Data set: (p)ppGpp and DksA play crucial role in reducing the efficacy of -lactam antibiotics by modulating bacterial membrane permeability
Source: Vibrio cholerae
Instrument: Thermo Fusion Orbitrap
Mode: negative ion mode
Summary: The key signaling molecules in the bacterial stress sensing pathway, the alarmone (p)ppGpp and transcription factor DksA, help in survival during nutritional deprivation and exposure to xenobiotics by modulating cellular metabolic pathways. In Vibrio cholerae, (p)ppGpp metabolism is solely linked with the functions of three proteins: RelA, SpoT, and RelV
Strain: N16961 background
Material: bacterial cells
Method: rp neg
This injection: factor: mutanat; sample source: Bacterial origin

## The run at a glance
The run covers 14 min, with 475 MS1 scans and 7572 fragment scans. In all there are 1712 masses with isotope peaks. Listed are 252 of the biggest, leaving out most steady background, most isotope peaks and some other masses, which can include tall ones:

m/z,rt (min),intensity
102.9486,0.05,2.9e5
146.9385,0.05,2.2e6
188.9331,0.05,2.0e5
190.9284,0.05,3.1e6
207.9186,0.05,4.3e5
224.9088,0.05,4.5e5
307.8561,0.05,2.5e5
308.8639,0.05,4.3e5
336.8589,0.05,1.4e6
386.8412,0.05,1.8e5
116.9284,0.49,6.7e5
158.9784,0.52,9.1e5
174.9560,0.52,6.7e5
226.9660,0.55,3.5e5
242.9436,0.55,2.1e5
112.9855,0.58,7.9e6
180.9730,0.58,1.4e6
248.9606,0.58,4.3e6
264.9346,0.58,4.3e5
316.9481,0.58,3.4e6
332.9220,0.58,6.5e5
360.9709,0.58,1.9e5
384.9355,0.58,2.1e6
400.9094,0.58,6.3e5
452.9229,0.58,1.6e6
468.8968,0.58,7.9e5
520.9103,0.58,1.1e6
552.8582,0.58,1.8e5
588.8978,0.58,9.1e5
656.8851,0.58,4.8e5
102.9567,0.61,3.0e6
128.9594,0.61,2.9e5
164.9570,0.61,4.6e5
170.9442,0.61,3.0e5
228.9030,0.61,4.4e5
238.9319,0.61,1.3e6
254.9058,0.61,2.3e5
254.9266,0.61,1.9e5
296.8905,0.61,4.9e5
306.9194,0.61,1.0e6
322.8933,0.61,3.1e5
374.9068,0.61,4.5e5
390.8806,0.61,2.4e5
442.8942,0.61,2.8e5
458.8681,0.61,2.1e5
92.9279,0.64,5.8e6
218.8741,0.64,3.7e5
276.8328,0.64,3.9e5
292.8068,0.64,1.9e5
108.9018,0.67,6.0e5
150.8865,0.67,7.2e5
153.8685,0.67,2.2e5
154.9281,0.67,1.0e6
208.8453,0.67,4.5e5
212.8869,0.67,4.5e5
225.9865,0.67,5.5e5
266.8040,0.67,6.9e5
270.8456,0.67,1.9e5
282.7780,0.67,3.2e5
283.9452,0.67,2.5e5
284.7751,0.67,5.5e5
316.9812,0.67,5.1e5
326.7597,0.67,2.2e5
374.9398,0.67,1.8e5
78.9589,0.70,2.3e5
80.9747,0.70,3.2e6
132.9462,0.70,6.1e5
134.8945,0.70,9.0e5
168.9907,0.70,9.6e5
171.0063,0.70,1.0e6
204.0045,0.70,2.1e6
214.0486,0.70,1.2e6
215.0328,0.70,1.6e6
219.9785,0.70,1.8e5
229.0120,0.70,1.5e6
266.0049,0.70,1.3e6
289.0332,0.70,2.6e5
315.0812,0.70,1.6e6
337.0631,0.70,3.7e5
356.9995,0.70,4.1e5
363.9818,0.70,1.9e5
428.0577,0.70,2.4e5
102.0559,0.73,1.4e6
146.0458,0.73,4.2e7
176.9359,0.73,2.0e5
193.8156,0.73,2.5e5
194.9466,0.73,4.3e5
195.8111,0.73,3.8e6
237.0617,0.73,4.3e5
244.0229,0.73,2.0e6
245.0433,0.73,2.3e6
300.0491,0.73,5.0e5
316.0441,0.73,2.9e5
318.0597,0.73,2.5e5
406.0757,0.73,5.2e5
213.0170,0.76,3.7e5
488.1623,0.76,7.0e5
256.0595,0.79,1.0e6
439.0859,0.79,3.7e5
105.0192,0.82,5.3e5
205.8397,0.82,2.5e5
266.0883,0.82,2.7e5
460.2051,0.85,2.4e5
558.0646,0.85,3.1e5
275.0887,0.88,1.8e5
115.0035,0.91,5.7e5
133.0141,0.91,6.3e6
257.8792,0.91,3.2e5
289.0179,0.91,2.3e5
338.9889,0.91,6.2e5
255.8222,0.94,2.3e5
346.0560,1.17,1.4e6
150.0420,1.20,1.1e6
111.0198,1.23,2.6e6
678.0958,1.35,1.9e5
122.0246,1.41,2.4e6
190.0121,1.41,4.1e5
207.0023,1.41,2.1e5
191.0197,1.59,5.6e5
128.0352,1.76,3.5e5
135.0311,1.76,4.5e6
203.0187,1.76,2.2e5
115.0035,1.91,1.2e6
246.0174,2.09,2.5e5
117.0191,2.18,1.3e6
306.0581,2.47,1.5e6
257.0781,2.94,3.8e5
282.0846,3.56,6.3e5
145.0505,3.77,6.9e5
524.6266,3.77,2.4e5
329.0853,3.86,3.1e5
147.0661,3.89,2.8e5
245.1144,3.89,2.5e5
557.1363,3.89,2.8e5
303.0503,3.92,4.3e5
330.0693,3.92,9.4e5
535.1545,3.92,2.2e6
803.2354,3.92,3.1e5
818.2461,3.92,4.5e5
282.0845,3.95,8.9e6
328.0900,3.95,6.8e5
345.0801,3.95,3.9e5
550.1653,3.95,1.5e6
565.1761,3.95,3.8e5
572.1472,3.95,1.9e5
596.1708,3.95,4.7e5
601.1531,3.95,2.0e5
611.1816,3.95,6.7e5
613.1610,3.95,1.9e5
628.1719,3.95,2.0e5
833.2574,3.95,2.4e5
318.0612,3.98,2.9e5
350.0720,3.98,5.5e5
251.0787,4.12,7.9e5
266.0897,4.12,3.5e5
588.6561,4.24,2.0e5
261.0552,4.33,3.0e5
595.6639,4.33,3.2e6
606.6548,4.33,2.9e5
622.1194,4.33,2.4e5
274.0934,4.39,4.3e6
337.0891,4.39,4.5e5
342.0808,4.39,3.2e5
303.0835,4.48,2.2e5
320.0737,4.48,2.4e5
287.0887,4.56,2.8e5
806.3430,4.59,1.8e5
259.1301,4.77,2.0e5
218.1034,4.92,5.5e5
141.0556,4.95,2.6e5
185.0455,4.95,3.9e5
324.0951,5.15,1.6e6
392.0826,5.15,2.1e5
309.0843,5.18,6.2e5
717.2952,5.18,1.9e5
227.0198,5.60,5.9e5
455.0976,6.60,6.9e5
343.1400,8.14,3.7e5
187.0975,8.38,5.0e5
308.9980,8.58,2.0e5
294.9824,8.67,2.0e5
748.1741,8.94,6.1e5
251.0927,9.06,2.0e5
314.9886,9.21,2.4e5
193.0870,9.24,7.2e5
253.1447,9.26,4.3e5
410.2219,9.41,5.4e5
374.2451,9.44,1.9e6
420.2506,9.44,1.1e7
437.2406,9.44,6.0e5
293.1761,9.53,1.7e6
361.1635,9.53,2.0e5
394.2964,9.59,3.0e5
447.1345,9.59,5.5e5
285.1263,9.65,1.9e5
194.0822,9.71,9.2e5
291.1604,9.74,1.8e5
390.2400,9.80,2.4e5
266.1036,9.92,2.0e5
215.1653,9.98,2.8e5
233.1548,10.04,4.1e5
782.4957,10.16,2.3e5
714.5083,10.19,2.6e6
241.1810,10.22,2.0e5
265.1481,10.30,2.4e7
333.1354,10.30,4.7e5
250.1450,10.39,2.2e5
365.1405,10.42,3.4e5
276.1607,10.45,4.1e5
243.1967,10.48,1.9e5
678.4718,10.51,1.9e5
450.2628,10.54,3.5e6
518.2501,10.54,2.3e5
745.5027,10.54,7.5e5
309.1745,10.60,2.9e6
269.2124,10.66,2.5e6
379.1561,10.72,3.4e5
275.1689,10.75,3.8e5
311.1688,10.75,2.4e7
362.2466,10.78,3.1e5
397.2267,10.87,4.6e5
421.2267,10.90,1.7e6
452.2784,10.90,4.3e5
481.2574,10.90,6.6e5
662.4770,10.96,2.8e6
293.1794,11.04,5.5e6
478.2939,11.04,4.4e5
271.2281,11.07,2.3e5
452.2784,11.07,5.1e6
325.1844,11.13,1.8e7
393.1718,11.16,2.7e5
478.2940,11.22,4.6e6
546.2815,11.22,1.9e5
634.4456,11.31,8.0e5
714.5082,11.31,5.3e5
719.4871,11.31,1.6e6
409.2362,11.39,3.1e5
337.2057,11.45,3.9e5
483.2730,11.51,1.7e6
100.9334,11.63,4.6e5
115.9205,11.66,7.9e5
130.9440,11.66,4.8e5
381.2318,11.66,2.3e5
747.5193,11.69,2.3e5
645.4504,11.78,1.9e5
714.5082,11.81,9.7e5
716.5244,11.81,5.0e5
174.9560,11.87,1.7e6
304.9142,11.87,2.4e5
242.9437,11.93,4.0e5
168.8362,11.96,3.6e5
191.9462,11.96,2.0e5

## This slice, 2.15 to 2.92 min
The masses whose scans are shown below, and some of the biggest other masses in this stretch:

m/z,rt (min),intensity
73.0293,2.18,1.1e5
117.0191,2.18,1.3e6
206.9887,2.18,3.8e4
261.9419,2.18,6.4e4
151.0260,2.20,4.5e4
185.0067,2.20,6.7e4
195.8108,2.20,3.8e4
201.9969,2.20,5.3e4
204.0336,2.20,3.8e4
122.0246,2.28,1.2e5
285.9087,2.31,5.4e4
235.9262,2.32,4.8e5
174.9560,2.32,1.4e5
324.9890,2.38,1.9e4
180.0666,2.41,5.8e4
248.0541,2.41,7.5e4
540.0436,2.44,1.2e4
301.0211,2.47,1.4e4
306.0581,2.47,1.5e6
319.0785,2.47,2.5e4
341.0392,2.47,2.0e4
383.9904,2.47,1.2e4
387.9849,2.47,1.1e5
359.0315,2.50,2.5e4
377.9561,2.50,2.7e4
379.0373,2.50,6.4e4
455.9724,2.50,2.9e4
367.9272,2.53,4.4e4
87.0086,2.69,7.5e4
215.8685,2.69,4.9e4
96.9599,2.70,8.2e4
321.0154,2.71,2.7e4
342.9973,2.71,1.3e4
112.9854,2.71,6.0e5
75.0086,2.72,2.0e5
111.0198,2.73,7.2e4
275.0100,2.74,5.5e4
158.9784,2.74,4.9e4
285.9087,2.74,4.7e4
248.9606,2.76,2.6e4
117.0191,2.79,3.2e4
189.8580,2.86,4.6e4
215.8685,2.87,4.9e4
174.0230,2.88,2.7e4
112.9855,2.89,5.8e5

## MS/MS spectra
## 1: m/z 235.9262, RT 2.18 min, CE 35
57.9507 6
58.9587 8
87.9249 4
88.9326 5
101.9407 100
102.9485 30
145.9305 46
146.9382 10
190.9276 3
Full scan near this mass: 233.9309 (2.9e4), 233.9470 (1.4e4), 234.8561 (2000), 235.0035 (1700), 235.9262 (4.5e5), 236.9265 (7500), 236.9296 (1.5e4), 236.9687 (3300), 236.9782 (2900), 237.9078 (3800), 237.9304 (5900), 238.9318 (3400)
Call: Likely inorganic or metal-containing ion.

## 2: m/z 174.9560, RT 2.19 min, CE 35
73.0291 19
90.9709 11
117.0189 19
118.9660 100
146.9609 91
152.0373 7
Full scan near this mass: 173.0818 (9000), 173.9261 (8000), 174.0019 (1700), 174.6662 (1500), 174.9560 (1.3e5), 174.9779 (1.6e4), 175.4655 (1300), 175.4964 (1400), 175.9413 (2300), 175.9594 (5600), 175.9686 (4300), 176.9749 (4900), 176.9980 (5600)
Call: Likely calcium adduct ion: CaC3H3O6-.

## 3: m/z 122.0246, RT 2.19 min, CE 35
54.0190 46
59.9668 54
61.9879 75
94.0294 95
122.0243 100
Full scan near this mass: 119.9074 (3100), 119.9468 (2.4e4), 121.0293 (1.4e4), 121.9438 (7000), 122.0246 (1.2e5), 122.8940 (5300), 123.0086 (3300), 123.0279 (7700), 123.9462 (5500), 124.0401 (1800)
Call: Best ion formula, uncertain: C6H4NO2-. A better scan would help confirm this.

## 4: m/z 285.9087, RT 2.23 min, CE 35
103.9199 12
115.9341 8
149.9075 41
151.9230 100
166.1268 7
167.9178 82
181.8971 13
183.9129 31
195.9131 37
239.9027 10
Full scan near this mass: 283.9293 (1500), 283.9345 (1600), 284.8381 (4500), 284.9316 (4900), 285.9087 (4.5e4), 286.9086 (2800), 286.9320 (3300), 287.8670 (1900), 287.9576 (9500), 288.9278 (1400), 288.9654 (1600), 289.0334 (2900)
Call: Likely inorganic or metal-containing ion.

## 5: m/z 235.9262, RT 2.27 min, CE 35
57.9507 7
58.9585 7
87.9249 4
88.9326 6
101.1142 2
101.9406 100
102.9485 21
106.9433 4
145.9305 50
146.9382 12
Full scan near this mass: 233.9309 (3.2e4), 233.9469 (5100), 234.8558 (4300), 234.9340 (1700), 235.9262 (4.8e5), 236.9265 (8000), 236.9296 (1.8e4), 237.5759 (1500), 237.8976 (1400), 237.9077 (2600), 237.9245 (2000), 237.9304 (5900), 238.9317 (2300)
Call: Likely inorganic or metal-containing ion.

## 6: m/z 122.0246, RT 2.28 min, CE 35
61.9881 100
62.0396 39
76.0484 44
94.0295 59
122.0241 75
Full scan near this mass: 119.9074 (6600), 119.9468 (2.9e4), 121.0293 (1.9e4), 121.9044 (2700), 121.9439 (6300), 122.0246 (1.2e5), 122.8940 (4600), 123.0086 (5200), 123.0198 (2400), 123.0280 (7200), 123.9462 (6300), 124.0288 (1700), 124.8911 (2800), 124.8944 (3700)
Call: Best ion formula, uncertain: C6H4NO2-. A better scan would help confirm this. Much of the strong signal is not assigned to this ion.

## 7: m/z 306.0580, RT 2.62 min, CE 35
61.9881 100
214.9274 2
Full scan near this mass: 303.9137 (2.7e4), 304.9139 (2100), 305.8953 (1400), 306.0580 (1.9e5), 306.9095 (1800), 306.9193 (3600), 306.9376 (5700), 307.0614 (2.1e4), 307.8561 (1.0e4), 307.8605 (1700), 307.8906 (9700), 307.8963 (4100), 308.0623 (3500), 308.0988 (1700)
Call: The ion is best explained as C9H12N3O9-.

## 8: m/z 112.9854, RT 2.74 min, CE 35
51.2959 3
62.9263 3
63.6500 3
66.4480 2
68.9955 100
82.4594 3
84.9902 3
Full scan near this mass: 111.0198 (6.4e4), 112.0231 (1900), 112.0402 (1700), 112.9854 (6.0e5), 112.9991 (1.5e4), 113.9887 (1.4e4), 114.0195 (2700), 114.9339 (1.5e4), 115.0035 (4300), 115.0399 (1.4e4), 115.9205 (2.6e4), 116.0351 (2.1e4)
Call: Tentatively Trifluoroacetic acid, O=C(O)C(F)(F)F (C2HF3O2, [M-H]-).
Fragment ions:
68.9955: CF3- loss of CO2
Candidates for C2HF3O2 [M-H]-, with the chance of each:
Trifluoroacetic acid, O=C(O)C(F)(F)F, p=0.51
something else, p=0.49

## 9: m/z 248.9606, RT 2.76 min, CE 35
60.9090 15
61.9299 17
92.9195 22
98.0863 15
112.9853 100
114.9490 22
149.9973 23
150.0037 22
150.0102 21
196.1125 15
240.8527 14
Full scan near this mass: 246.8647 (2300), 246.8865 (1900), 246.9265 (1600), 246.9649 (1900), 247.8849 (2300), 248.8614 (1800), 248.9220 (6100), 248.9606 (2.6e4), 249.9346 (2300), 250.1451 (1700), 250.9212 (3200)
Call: Likely inorganic or metal-containing ion. A better scan would help confirm this.

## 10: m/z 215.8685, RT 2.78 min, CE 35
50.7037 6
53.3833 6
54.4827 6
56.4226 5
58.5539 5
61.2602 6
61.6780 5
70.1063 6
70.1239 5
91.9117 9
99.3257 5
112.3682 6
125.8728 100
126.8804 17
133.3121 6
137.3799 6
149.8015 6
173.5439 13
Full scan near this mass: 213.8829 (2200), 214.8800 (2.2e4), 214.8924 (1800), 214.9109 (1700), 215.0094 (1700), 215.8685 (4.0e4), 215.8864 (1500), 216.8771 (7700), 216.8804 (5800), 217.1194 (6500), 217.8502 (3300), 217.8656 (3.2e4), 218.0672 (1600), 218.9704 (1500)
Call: Likely inorganic or metal-containing ion.

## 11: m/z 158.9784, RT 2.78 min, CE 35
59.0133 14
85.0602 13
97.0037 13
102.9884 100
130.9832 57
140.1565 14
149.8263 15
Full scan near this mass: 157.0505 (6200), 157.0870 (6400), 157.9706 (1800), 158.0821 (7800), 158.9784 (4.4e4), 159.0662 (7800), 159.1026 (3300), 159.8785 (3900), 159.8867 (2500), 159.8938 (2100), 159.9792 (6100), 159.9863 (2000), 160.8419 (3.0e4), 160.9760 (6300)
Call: Likely magnesium adduct ion: MgC3H3O6-. A better scan would help confirm this.

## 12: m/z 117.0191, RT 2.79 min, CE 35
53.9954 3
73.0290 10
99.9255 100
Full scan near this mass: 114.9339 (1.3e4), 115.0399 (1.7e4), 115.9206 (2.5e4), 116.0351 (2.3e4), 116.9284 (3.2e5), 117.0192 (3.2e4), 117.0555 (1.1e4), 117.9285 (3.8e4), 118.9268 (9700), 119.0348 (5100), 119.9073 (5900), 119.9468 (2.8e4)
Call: Best ion formula, uncertain: C4H5O4-. A better scan would help confirm this. Much of the strong signal is not assigned to this ion. The spectrum may be mixed.

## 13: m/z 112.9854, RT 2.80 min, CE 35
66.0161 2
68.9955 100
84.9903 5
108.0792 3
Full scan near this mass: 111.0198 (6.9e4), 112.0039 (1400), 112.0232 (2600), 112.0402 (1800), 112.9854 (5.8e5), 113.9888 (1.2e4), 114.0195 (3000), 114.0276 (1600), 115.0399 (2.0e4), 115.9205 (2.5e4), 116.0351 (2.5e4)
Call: Tentatively Trifluoroacetic acid, O=C(O)C(F)(F)F (C2HF3O2, [M-H]-).
Fragment ions:
84.9903: CF3O- loss of CO
68.9955: CF3- loss of CO2
Candidates for C2HF3O2 [M-H]-, with the chance of each:
Trifluoroacetic acid, O=C(O)C(F)(F)F, p=0.65
something else, p=0.35

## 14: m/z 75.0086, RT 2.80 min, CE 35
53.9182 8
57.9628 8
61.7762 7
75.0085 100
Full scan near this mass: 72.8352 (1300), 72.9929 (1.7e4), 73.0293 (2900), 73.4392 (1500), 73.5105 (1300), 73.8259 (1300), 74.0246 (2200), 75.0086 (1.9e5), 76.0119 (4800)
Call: Best ion formula, uncertain: C2H3O3-. A better scan would help confirm this.

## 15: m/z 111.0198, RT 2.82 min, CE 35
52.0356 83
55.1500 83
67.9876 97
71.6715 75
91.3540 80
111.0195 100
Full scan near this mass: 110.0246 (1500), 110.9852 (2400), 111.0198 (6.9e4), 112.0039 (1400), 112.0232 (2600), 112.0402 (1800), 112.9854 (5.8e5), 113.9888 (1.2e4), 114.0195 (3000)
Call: Best ion formula, uncertain: C4H3N2O2-. May be an in-source fragment. Much of the strong signal is not assigned to this ion.

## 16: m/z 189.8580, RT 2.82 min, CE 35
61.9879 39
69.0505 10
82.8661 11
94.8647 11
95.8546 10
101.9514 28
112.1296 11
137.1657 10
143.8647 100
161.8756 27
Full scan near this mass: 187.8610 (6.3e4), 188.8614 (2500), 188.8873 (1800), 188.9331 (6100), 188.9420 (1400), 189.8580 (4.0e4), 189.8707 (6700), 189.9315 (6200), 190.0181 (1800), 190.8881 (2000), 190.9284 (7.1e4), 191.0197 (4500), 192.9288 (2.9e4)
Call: Likely inorganic or metal-containing ion. A better scan would help confirm this.

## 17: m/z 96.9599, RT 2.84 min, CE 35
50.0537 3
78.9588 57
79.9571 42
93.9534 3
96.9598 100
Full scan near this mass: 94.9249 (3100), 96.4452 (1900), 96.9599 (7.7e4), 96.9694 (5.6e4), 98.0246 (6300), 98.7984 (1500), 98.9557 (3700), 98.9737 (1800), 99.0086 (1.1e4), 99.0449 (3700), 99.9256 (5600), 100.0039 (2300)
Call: Likely inorganic or metal-containing ion. A better scan would help confirm this.

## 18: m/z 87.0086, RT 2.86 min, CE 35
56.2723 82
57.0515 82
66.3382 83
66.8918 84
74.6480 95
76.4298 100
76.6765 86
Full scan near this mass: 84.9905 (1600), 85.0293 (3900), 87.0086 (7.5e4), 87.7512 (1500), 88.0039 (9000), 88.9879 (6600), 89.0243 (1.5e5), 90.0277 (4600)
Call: Composition C3H3O3-; not identified further. May be an in-source fragment. Much of the strong signal is not assigned to this ion.

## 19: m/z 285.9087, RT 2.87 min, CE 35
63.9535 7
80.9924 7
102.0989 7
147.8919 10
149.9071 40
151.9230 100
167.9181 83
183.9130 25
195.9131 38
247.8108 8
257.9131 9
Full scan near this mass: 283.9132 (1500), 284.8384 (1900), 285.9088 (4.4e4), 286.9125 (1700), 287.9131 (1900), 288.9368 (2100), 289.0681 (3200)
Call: Likely inorganic or metal-containing ion.

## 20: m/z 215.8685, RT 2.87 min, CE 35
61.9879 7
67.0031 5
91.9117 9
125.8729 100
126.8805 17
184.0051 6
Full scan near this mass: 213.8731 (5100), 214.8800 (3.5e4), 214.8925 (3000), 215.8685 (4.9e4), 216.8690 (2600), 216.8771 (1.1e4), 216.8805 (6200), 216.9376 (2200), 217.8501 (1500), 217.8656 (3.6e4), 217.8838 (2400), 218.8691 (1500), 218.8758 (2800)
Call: Likely inorganic or metal-containing ion.

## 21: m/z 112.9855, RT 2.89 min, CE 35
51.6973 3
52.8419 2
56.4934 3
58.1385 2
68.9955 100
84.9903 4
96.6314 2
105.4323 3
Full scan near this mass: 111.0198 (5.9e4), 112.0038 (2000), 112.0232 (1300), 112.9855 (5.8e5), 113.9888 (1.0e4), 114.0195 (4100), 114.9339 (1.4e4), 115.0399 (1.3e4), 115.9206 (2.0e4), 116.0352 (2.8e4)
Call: Likely Trifluoroacetic acid, O=C(O)C(F)(F)F (C2HF3O2, [M-H]-).
Fragment ions:
68.9955: CF3- loss of CO2
Candidates for C2HF3O2 [M-H]-, with the chance of each:
Trifluoroacetic acid, O=C(O)C(F)(F)F, p=0.81
something else, p=0.19

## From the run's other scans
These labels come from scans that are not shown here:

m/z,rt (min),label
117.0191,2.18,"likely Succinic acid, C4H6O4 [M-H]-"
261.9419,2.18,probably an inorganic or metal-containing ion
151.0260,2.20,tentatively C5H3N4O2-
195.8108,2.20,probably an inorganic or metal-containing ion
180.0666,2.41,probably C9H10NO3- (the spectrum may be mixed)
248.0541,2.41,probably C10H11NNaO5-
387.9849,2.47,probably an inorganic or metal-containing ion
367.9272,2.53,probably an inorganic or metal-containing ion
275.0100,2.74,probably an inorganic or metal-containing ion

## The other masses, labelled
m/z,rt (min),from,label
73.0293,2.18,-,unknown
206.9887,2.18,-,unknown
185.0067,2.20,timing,probably [M-H+HCOONa]- of the molecule that gives 117.0191 (likely Succinic acid)
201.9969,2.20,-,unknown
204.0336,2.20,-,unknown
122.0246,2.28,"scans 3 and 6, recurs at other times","tentatively C6H4NO2- (perhaps background, or a peak's tail)"
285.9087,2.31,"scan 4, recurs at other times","probably an inorganic or metal-containing ion (perhaps background, or a peak's tail)"
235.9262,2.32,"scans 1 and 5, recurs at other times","probably an inorganic or metal-containing ion (perhaps background, or a peak's tail)"
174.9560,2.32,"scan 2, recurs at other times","probably a calcium adduct ion (perhaps background, or a peak's tail)"
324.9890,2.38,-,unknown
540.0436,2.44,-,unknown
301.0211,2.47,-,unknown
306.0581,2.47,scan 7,C9H12N3O9-
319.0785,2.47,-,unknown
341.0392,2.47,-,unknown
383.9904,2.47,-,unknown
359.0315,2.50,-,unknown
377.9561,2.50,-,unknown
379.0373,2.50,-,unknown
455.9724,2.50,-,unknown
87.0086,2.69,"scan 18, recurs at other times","probably C3H3O3- (the spectrum may be mixed) (perhaps background, or a peak's tail)"
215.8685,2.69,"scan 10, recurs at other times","probably an inorganic or metal-containing ion (perhaps background, or a peak's tail)"
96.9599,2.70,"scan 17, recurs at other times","probably an inorganic or metal-containing ion (perhaps background, or a peak's tail)"
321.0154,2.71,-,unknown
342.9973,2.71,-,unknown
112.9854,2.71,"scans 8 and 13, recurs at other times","tentatively Trifluoroacetic acid, C2HF3O2 [M-H]-, usually a lab contaminant (perhaps background, or a peak's tail)"
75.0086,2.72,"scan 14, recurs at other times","tentatively C2H3O3- (perhaps background, or a peak's tail)"
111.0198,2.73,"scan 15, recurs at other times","tentatively C4H3N2O2- (the spectrum may be mixed) (perhaps background, or a peak's tail)"
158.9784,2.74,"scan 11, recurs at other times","probably a magnesium adduct ion (perhaps background, or a peak's tail)"
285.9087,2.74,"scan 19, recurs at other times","probably an inorganic or metal-containing ion (perhaps background, or a peak's tail)"
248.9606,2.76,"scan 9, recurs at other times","probably an inorganic or metal-containing ion (perhaps background, or a peak's tail)"
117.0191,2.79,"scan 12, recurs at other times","tentatively C4H5O4- (the spectrum may be mixed) (perhaps background, or a peak's tail)"
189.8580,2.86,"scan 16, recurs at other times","probably an inorganic or metal-containing ion (perhaps background, or a peak's tail)"
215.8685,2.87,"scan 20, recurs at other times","probably an inorganic or metal-containing ion (perhaps background, or a peak's tail)"
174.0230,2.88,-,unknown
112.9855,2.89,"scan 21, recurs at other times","likely Trifluoroacetic acid, C2HF3O2 [M-H]-, usually a lab contaminant (perhaps background, or a peak's tail)"

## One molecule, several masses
- At 2.18 min, 2 masses probably come from one molecule, likely Succinic acid (C4H6O4): 117.0191 [M-H]- and 185.0067 [M-H+HCOONa]-.